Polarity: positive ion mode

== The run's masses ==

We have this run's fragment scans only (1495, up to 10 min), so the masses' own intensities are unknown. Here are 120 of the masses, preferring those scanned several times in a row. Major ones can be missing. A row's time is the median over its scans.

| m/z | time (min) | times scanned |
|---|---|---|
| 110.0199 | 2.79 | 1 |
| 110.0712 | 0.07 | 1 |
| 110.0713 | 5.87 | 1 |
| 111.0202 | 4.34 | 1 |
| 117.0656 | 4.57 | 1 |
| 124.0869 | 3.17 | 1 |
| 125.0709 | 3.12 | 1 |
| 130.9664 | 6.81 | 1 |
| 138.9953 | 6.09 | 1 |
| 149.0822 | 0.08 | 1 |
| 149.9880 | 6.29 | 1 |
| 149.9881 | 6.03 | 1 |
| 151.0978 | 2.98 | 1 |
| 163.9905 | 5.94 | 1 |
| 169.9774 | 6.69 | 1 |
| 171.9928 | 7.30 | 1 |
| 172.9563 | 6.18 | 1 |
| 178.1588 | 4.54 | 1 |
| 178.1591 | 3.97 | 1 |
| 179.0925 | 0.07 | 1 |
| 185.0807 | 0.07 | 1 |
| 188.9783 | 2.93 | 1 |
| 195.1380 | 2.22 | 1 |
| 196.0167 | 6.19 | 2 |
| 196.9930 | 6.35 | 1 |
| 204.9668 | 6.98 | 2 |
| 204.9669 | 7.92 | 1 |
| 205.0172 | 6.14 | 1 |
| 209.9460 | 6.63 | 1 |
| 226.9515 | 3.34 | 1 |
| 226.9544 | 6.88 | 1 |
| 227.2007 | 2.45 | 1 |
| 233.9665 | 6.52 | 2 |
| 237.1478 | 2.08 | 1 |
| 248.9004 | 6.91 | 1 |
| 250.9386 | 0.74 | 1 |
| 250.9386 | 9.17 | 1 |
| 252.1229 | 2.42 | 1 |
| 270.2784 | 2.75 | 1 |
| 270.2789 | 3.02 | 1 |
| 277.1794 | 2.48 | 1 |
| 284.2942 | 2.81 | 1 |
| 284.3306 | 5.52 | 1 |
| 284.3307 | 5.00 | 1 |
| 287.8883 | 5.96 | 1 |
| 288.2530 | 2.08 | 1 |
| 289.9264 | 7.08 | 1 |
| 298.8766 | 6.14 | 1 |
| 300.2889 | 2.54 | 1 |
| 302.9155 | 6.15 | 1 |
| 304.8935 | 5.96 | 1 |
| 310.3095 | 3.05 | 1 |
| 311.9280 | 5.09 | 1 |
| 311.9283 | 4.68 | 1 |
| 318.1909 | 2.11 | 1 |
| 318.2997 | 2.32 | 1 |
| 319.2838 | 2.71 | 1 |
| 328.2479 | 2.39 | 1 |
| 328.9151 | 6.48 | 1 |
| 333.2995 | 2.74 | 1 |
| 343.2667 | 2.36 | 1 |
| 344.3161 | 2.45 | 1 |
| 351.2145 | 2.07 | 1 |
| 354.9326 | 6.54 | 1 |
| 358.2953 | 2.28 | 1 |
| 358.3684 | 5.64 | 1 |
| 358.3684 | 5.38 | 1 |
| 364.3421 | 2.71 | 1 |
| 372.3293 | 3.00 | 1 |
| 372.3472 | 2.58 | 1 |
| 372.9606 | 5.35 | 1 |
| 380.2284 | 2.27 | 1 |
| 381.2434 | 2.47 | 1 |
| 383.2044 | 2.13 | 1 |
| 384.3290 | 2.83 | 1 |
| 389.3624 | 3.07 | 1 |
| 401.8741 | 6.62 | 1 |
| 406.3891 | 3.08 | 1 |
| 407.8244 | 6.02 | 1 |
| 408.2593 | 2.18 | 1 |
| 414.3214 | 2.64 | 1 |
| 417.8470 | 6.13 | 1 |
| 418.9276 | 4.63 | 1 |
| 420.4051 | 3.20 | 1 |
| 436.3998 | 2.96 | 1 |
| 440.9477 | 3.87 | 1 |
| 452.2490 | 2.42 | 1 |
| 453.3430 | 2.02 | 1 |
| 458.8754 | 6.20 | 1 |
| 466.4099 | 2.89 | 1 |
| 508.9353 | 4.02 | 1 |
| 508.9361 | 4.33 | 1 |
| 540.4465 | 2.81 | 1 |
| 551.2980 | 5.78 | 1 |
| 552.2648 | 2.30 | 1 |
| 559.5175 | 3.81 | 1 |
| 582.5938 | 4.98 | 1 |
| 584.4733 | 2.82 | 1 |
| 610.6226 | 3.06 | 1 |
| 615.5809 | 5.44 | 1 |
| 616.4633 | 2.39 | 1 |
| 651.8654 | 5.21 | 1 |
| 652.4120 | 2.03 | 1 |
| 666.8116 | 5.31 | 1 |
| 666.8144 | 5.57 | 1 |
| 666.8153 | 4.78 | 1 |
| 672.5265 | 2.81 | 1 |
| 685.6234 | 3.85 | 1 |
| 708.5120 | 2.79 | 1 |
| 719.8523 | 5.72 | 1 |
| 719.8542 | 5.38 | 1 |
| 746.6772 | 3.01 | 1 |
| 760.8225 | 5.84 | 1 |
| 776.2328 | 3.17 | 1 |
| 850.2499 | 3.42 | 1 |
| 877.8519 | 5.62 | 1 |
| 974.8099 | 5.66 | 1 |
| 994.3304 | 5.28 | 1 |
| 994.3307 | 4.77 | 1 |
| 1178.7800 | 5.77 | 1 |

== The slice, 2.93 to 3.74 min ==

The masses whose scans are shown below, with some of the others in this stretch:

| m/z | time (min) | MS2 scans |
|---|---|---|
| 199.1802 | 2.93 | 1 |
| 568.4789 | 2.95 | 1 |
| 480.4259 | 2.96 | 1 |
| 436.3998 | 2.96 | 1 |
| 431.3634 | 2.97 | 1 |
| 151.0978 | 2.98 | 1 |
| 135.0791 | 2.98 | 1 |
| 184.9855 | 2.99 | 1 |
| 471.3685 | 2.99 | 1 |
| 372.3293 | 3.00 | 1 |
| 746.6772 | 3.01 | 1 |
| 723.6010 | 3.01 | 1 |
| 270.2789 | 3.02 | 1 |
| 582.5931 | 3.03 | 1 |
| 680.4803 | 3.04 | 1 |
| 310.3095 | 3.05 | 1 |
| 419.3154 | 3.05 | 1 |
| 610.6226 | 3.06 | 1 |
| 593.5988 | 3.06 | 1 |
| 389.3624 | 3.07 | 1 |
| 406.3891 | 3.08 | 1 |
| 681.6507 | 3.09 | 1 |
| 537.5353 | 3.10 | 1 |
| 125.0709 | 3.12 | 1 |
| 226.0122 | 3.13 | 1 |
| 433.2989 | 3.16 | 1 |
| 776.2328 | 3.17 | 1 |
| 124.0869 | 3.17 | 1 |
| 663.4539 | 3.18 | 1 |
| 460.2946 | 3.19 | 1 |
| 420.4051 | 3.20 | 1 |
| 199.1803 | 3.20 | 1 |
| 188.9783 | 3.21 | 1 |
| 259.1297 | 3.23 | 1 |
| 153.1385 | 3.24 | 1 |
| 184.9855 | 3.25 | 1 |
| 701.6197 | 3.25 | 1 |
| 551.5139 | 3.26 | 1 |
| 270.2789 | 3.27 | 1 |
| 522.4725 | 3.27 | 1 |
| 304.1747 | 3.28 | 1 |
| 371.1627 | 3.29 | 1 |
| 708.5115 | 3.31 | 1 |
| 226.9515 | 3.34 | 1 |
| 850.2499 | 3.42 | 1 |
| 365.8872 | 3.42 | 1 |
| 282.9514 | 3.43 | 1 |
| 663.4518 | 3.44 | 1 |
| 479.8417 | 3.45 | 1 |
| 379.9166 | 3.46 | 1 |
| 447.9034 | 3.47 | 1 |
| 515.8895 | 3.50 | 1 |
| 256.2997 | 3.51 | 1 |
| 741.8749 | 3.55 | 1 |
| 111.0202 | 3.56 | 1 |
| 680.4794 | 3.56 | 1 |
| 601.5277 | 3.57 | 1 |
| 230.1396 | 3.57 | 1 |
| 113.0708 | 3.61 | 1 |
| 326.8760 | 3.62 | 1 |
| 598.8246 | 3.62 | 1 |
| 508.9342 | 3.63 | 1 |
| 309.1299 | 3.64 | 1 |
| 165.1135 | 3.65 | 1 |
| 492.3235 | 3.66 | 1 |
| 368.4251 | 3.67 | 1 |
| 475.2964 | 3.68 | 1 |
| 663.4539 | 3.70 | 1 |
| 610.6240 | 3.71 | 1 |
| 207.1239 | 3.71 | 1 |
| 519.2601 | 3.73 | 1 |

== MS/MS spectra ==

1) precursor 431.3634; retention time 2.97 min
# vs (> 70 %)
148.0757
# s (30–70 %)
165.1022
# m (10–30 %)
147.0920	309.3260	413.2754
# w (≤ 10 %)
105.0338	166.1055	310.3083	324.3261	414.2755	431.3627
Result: C27H47N2O2+; most likely C27H46N2O2 as [M+H]+. No structure assigned. Likely class: Benzene and substituted derivatives.
Assigned peaks: 105.0338 = C7H5O+ | 147.0920 = C9H11N2+ | 148.0757 = C9H10NO+ | 165.1022 = C9H13N2O+ | 309.3260 = C20H41N2+ | 431.3627 = C27H47N2O2+ (precursor)

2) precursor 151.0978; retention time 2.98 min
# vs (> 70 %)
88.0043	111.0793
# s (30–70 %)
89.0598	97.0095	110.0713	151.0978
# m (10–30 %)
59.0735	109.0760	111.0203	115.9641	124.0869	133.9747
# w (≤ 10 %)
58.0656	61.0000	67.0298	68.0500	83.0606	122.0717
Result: Best ion formula, uncertain: C7H11N4+.
Assigned peaks: 58.0656 = C3H8N+ (loss of C4H3N3) | 67.0298 = C3H3N2+ (loss of C4H8N2) | 68.0500 = C4H6N+ (loss of C3H5N3) | 83.0606 = C4H7N2+ (loss of C3H4N2) | 109.0760 = C6H9N2+ (loss of CH2N2) | 110.0713 = C5H8N3+ (loss of C2H3N) | 122.0717 = C6H8N3+ (loss of CH3N) | 124.0869 = C6H10N3+ (loss of HCN) | 151.0978 = C7H11N4+ (precursor)

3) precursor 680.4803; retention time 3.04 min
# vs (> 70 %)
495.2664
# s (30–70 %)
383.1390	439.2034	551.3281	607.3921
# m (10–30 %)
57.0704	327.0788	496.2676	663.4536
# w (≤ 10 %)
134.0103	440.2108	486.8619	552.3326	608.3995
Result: Ion formula C42H67NO4P+; adduct and structure open. Likely class: Organic phosphoric acids and derivatives.
Assigned peaks: 57.0704 = C4H9+ | 383.1390 = C22H24O4P+ | 439.2034 = C26H32O4P+ | 495.2664 = C30H40O4P+ | 551.3281 = C34H48O4P+ | 607.3921 = C38H56O4P+ (loss of C4H11N) | 663.4536 = C42H64O4P+ (loss of NH3)

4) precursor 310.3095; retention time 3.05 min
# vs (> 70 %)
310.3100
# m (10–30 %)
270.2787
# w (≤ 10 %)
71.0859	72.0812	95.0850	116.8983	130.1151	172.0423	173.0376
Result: C20H40NO+; most likely C20H39NO as [M+H]+. No structure assigned.
Possible structures for C20H39NO [M+H]+ (probability): 1-Hexadecanoylpyrrolidine, CCCCCCCCCCCCCCCC(=O)N1CCCC1 0.44 | none of these 0.56
Assigned peaks: 71.0859 = C5H11+ | 72.0812 = C4H10N+ | 95.0850 = C7H11+ | 270.2787 = C17H36NO+ (loss of C3H4) | 310.3100 = C20H40NO+ (precursor)

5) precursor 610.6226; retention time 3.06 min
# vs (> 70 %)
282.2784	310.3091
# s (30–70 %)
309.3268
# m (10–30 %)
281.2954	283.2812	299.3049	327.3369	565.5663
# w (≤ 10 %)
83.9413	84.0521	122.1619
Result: Ion formula C38H80N3O2+; adduct and structure open. This ion alone may not settle the call.
Assigned peaks: 281.2954 = C18H37N2+ | 282.2784 = C18H36NO+ | 299.3049 = C18H39N2O+ | 309.3268 = C20H41N2+ | 310.3091 = C20H40NO+ | 327.3369 = C20H43N2O+ | 565.5663 = C36H73N2O2+ (loss of C2H7N)

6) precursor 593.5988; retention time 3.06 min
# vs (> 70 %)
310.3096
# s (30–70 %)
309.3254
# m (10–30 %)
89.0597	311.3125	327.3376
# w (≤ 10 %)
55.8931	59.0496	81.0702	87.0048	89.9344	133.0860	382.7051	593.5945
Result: Tentatively CCCCCCCCCCCCCCCCCC(=O)NCCNC(=O)CCCCCCCCCCCCCCCCC or a related isomer (C38H76N2O2, [M+H]+). Likely class: Fatty Acyls.
Assigned peaks: 309.3254 = C20H41N2+ | 310.3096 = C20H40NO+ | 327.3376 = C20H43N2O+ | 593.5945 = C38H77N2O2+ (precursor)

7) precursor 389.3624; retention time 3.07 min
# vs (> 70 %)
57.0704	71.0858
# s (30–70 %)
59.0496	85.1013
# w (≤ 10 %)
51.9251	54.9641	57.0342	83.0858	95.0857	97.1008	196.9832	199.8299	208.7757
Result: C23H49O4+; most likely C23H48O4 as [M+H]+. No structure assigned.
Possible structures for C23H48O4 [M+H]+ (probability): CCCCCCCCCCCCCCOCC(C)OCC(C)OCC(C)O 0.18 | 2-[2-(2-tetradecoxypropoxy)propoxy]propan-1-ol, CCCCCCCCCCCCCCOC(C)COC(C)COC(C)CO 0.06 | none of these 0.76
Assigned peaks: 57.0342 = C3H5O+ | 57.0704 = C4H9+ | 59.0496 = C3H7O+ | 71.0858 = C5H11+ | 83.0858 = C6H11+ | 85.1013 = C6H13+ | 95.0857 = C7H11+ | 97.1008 = C7H13+

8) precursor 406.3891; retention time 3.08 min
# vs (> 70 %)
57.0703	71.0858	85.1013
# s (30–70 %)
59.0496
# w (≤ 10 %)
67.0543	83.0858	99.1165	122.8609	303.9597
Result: Elutes with scan 7, and the two masses fit one molecule, C23H48O4, as [M+H]+ there and [M+NH4]+ here. The ion is then C23H52NO4+.
Possible structures for C23H48O4 [M+NH4]+ (probability): CCCCCCCCCCCCCCOCC(C)OCC(C)OCC(C)O 0.48 | 2-[2-(2-tetradecoxypropoxy)propoxy]propan-1-ol, CCCCCCCCCCCCCCOC(C)COC(C)COC(C)CO 0.04 | none of these 0.48
Assigned peaks: 57.0703 = C4H9+ | 59.0496 = C3H7O+ | 67.0543 = C5H7+ | 71.0858 = C5H11+ | 83.0858 = C6H11+ | 85.1013 = C6H13+ | 99.1165 = C7H15+

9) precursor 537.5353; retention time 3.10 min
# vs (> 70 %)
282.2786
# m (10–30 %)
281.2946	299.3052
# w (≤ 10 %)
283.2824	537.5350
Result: Tentatively N-[2-(hexadecanoylamino)ethyl]hexadecanamide, CCCCCCCCCCCCCCCC(=O)NCCNC(=O)CCCCCCCCCCCCCCC or a related isomer (C34H68N2O2, [M+H]+). Likely class: Fatty Acyls.
Possible structures for C34H68N2O2 [M+H]+ (probability): N-[2-(hexadecanoylamino)ethyl]hexadecanamide, CCCCCCCCCCCCCCCC(=O)NCCNC(=O)CCCCCCCCCCCCCCC 0.40 | none of these 0.60
Assigned peaks: 281.2946 = C18H37N2+ | 282.2786 = C18H36NO+ | 299.3052 = C18H39N2O+ | 537.5350 = C34H69N2O2+ (precursor)

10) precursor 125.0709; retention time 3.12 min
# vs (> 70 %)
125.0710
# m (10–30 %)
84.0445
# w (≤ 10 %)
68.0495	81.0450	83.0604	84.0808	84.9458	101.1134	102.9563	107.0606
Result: Ion formula C6H9N2O+; adduct and structure open.
Assigned peaks: 81.0450 = C4H5N2+ (loss of C2H4O) | 83.0604 = C4H7N2+ (loss of C2H2O) | 84.0445 = C4H6NO+ (loss of C2H3N) | 107.0606 = C6H7N2+ (loss of H2O) | 125.0710 = C6H9N2O+ (precursor)

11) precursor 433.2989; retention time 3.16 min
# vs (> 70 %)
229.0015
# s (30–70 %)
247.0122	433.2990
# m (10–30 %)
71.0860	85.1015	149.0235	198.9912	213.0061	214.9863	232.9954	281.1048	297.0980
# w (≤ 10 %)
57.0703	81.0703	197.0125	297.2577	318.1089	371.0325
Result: Fragments with one fitting formula: 85.1015 C6H13+, 81.0703 C6H9+, 71.0860 C5H11+, 57.0703 C4H9+.

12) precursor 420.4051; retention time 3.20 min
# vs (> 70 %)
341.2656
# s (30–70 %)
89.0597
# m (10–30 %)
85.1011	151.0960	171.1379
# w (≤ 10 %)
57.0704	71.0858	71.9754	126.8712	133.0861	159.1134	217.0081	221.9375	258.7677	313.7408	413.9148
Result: C24H54NO4+; most likely C24H50O4 as [M+NH4]+. No structure assigned.
Possible structures for C24H50O4 [M+NH4]+ (probability): 2-[2-(2-octadecoxyethoxy)ethoxy]ethanol, CCCCCCCCCCCCCCCCCCOCCOCCOCCO 0.44 | 1-[2-[2-(2-nonoxyethoxy)ethoxy]ethoxy]nonane, CCCCCCCCCOCCOCCOCCOCCCCCCCCC 0.04 | 2-(2-methoxy-3-octadecoxypropoxy)ethanol, CCCCCCCCCCCCCCCCCCOCC(COCCO)OC 0.04 | 1-[2-[2-(2-hexoxyethoxy)ethoxy]ethoxy]dodecane, CCCCCCCCCCCCOCCOCCOCCOCCCCCC 0.03 | none of these 0.45
Assigned peaks: 57.0704 = C4H9+ | 71.0858 = C5H11+ | 85.1011 = C6H13+ | 151.0960 = C6H15O4+ | 171.1379 = C10H19O2+

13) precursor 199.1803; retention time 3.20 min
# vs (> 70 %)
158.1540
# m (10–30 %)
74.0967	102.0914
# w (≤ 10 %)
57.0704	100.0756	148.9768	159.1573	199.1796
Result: Ion formula C11H23N2O+; adduct and structure open.
Assigned peaks: 74.0967 = C4H12N+ | 100.0756 = C5H10NO+ (loss of C6H13N) | 102.0914 = C5H12NO+ (loss of C6H11N) | 158.1540 = C9H20NO+ (loss of C2H3N) | 199.1796 = C11H23N2O+ (precursor)

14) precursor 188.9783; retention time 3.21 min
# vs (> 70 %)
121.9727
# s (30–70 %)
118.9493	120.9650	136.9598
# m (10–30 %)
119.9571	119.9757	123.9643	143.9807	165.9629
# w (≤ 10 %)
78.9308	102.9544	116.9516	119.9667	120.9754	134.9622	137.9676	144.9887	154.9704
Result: Reads as inorganic or metal-containing ion.

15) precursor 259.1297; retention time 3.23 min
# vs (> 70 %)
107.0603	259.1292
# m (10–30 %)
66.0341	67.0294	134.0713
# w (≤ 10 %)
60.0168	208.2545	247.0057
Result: Best ion formula, uncertain: C12H15N6O+.
Assigned peaks: 66.0341 = C4H4N+ | 67.0294 = C3H3N2+ | 107.0603 = C6H7N2+ | 134.0713 = C7H8N3+ | 259.1292 = C12H15N6O+ (precursor)

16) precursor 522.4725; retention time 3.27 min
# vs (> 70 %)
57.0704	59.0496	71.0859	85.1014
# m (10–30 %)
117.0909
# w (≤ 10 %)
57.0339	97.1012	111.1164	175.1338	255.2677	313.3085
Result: C29H64NO6+; most likely C29H60O6 as [M+NH4]+. No structure assigned.
Possible structures for C29H60O6 [M+NH4]+ (probability): CCCCCCCCCCCCCCOCC(C)OCC(C)OCC(C)OCC(C)OCC(C)O (in silico) 0.15 | none of these 0.85
Assigned peaks: 57.0339 = C3H5O+ | 57.0704 = C4H9+ | 59.0496 = C3H7O+ | 71.0859 = C5H11+ | 85.1014 = C6H13+ | 97.1012 = C7H13+ | 111.1164 = C8H15+ | 117.0909 = C6H13O2+ | 175.1338 = C9H19O3+ | 255.2677 = C17H35O+

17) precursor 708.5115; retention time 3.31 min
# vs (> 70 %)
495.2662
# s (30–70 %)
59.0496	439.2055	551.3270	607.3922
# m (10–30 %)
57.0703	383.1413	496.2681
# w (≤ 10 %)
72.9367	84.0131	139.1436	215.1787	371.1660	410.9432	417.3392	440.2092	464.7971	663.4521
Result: Fragments with one fitting formula: 59.0496 C3H7O+, 57.0703 C4H9+.

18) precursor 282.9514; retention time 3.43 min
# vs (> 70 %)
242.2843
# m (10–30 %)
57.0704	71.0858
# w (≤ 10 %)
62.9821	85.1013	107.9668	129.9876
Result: Fragments with one fitting formula: 71.0858 C5H11+, 57.0704 C4H9+.

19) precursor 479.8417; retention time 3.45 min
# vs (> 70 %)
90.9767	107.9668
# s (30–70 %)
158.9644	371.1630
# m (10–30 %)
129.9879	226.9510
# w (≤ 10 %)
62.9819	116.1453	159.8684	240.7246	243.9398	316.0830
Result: Reads as inorganic or metal-containing ion.

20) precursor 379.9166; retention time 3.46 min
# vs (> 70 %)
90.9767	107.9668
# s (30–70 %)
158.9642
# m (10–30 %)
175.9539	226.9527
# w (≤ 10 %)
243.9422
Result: Reads as inorganic or metal-containing ion.

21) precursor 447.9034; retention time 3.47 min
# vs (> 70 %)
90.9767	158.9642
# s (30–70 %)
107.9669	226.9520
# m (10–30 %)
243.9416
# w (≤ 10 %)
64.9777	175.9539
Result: Reads as inorganic or metal-containing ion.

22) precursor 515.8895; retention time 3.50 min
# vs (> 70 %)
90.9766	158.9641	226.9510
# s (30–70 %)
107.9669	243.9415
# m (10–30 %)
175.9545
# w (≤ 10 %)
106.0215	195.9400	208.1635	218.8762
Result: Reads as inorganic or metal-containing ion.

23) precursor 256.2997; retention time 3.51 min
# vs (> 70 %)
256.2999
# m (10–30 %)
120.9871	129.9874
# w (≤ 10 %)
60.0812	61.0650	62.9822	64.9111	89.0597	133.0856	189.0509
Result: Best ion formula, uncertain: C17H38N+.

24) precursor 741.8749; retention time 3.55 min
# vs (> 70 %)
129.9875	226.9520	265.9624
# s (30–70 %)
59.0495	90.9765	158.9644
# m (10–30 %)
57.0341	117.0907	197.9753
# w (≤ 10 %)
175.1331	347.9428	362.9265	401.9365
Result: Fragments with one fitting formula: 59.0495 C3H7O+, 57.0341 C3H5O+.

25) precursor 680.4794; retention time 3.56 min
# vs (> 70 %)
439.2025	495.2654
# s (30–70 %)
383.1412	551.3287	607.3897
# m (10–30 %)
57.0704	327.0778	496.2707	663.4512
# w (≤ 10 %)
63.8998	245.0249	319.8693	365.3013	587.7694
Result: [M+NH4]+ of C42H63O4P, probably Tris(2,4-di-tert-butylphenyl)phosphate, CC(C)(C)c1ccc(OP(=O)(Oc2ccc(C(C)(C)C)cc2C(C)(C)C)Oc2ccc(C(C)(C)C)cc2C(C)(C)C)c(C(C)(C)C)c1.
Possible structures for C42H63O4P [M+NH4]+ (probability): Tris(2,4-di-tert-butylphenyl)phosphate, CC(C)(C)c1ccc(OP(=O)(Oc2ccc(C(C)(C)C)cc2C(C)(C)C)Oc2ccc(C(C)(C)C)cc2C(C)(C)C)c(C(C)(C)C)c1 0.84 | none of these 0.16
Assigned peaks: 57.0704 = C4H9+ | 327.0778 = C18H16O4P+ | 383.1412 = C22H24O4P+ | 439.2025 = C26H32O4P+ | 495.2654 = C30H40O4P+ | 551.3287 = C34H48O4P+ | 607.3897 = C38H56O4P+ (loss of C4H11N) | 663.4512 = C42H64O4P+ (loss of NH3)

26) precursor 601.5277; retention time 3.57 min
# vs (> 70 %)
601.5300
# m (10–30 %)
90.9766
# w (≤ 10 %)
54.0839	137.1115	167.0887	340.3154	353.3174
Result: Best ion formula, uncertain: C36H70N2NaO3+. This ion alone may not settle the call.

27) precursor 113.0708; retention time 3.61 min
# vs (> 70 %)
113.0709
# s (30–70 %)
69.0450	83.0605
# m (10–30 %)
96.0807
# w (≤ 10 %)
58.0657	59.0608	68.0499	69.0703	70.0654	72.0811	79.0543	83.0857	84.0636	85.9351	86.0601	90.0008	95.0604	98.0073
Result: Ion formula C5H9N2O+; adduct and structure open.
Assigned peaks: 58.0657 = C3H8N+ (loss of C2HNO) | 69.0450 = C3H5N2+ (loss of C2H4O) | 70.0654 = C4H8N+ (loss of HNCO) | 83.0605 = C4H7N2+ (loss of CH2O) | 86.0601 = C4H8NO+ (loss of HCN) | 113.0709 = C5H9N2O+ (precursor)

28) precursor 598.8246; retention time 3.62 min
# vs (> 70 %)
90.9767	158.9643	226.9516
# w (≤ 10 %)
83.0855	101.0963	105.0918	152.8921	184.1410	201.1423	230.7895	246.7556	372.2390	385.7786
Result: Reads as inorganic or metal-containing ion.

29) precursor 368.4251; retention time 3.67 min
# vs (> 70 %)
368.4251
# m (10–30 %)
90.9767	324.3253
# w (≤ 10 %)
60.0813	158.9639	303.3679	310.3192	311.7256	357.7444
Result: Best ion formula, uncertain: C25H54N+.

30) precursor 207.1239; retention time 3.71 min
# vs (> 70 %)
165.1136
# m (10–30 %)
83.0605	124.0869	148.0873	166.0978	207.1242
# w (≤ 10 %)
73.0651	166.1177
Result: C10H15N4O+; most likely C10H14N4O as [M+H]+. No structure assigned.
Assigned peaks: 83.0605 = C4H7N2+ | 124.0869 = C6H10N3+ (loss of C4H5NO) | 148.0873 = C8H10N3+ (loss of C2H5NO) | 165.1136 = C8H13N4+ (loss of C2H2O) | 166.0978 = C8H12N3O+ (loss of C2H3N) | 207.1242 = C10H15N4O+ (precursor)

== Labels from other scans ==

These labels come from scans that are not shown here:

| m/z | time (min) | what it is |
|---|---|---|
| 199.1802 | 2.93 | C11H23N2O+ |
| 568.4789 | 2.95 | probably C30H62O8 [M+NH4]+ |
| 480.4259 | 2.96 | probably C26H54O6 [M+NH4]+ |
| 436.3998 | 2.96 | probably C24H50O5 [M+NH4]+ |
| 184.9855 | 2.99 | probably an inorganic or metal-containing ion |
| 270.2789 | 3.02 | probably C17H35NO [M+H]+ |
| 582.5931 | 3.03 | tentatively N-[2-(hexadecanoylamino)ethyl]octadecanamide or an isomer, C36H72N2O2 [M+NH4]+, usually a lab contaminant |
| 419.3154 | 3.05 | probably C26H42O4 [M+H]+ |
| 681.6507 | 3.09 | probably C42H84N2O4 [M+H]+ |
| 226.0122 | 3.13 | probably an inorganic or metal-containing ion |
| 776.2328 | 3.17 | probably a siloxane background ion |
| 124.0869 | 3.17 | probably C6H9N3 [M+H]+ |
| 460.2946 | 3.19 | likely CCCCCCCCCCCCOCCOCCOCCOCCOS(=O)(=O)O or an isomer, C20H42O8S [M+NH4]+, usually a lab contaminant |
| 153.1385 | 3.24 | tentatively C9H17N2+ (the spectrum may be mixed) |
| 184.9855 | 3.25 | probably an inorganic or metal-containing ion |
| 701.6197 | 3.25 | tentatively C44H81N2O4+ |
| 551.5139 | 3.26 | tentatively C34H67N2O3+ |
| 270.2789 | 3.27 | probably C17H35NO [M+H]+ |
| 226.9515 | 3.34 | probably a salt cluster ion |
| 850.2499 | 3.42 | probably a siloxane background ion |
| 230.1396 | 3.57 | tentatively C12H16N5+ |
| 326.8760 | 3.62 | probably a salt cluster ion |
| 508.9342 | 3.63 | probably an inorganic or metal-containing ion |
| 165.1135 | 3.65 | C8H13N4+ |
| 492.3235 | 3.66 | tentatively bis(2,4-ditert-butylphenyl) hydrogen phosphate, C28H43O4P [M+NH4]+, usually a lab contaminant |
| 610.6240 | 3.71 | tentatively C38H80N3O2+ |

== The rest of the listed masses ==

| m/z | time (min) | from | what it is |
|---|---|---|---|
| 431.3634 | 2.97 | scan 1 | probably C27H46N2O2 [M+H]+ |
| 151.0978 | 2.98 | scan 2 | tentatively C7H11N4+ |
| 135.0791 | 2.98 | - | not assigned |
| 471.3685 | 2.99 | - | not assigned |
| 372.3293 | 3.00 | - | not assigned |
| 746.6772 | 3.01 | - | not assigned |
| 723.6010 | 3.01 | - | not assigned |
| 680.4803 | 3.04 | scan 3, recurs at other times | C42H67NO4P+ (perhaps background, or a peak's tail) |
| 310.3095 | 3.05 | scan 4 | probably C20H39NO [M+H]+ |
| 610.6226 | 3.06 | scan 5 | probably C38H80N3O2+ |
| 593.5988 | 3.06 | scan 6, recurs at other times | tentatively CCCCCCCCCCCCCCCCCC(=O)NCCNC(=O)CCCCCCCCCCCCCCCCC or an isomer, C38H76N2O2 [M+H]+, usually a lab contaminant (perhaps background, or a peak's tail) |
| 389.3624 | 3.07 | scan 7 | probably C23H48O4 [M+H]+ |
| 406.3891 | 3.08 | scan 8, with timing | probably [M+NH4]+ of the molecule that gives 389.3624 (C23H48O4) |
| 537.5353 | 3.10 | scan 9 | tentatively N-[2-(hexadecanoylamino)ethyl]hexadecanamide or an isomer, C34H68N2O2 [M+H]+, usually a lab contaminant |
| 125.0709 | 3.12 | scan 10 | C6H9N2O+ |
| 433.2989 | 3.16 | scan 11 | not assigned |
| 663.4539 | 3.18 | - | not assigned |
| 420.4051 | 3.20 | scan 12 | probably C24H50O4 [M+NH4]+ |
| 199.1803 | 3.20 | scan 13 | C11H23N2O+ |
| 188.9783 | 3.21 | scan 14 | probably an inorganic or metal-containing ion |
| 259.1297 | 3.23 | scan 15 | tentatively C12H15N6O+ |
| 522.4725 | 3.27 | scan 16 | probably C29H60O6 [M+NH4]+ |
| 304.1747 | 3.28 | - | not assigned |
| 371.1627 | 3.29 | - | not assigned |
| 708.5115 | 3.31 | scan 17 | not assigned |
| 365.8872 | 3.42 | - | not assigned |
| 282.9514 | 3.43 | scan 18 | not assigned |
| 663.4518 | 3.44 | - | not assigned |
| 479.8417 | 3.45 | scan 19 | probably an inorganic or metal-containing ion |
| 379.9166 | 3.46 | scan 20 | probably an inorganic or metal-containing ion |
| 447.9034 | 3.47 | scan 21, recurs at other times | probably an inorganic or metal-containing ion (perhaps background, or a peak's tail) |
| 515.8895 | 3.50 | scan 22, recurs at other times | probably an inorganic or metal-containing ion (perhaps background, or a peak's tail) |
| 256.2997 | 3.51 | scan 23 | tentatively C17H38N+ |
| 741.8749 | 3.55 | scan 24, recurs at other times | not assigned (perhaps background, or a peak's tail) |
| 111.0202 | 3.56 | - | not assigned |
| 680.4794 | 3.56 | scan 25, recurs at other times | likely Tris(2,4-di-tert-butylphenyl)phosphate, C42H63O4P [M+NH4]+, usually a lab contaminant (perhaps background, or a peak's tail) |
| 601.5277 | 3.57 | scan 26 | tentatively C36H70N2NaO3+ |
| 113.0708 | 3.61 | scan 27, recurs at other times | C5H9N2O+ (perhaps background, or a peak's tail) |
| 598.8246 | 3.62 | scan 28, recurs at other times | probably an inorganic or metal-containing ion (perhaps background, or a peak's tail) |
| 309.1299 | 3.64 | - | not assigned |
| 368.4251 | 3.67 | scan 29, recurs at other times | tentatively C25H54N+ (perhaps background, or a peak's tail) |
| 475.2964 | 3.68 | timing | probably [M+H]+ of the molecule that gives 492.3235 (C28H43O4P), usually a lab contaminant |
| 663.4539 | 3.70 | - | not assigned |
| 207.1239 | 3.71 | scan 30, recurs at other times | probably C10H14N4O [M+H]+ (perhaps background, or a peak's tail) |
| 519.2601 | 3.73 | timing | probably [M+2Na-H]+ of the molecule that gives 492.3235 (C28H43O4P), usually a lab contaminant |

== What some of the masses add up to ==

- At 3.07 min, 2 masses probably come from one molecule, C23H48O4: 389.3624 [M+H]+ and 406.3891 [M+NH4]+.
- At 3.66 min, 3 masses probably come from one molecule, tentatively bis(2,4-ditert-butylphenyl) hydrogen phosphate (C28H43O4P), usually a lab contaminant: 492.3235 [M+NH4]+, 475.2964 [M+H]+ and 519.2601 [M+2Na-H]+.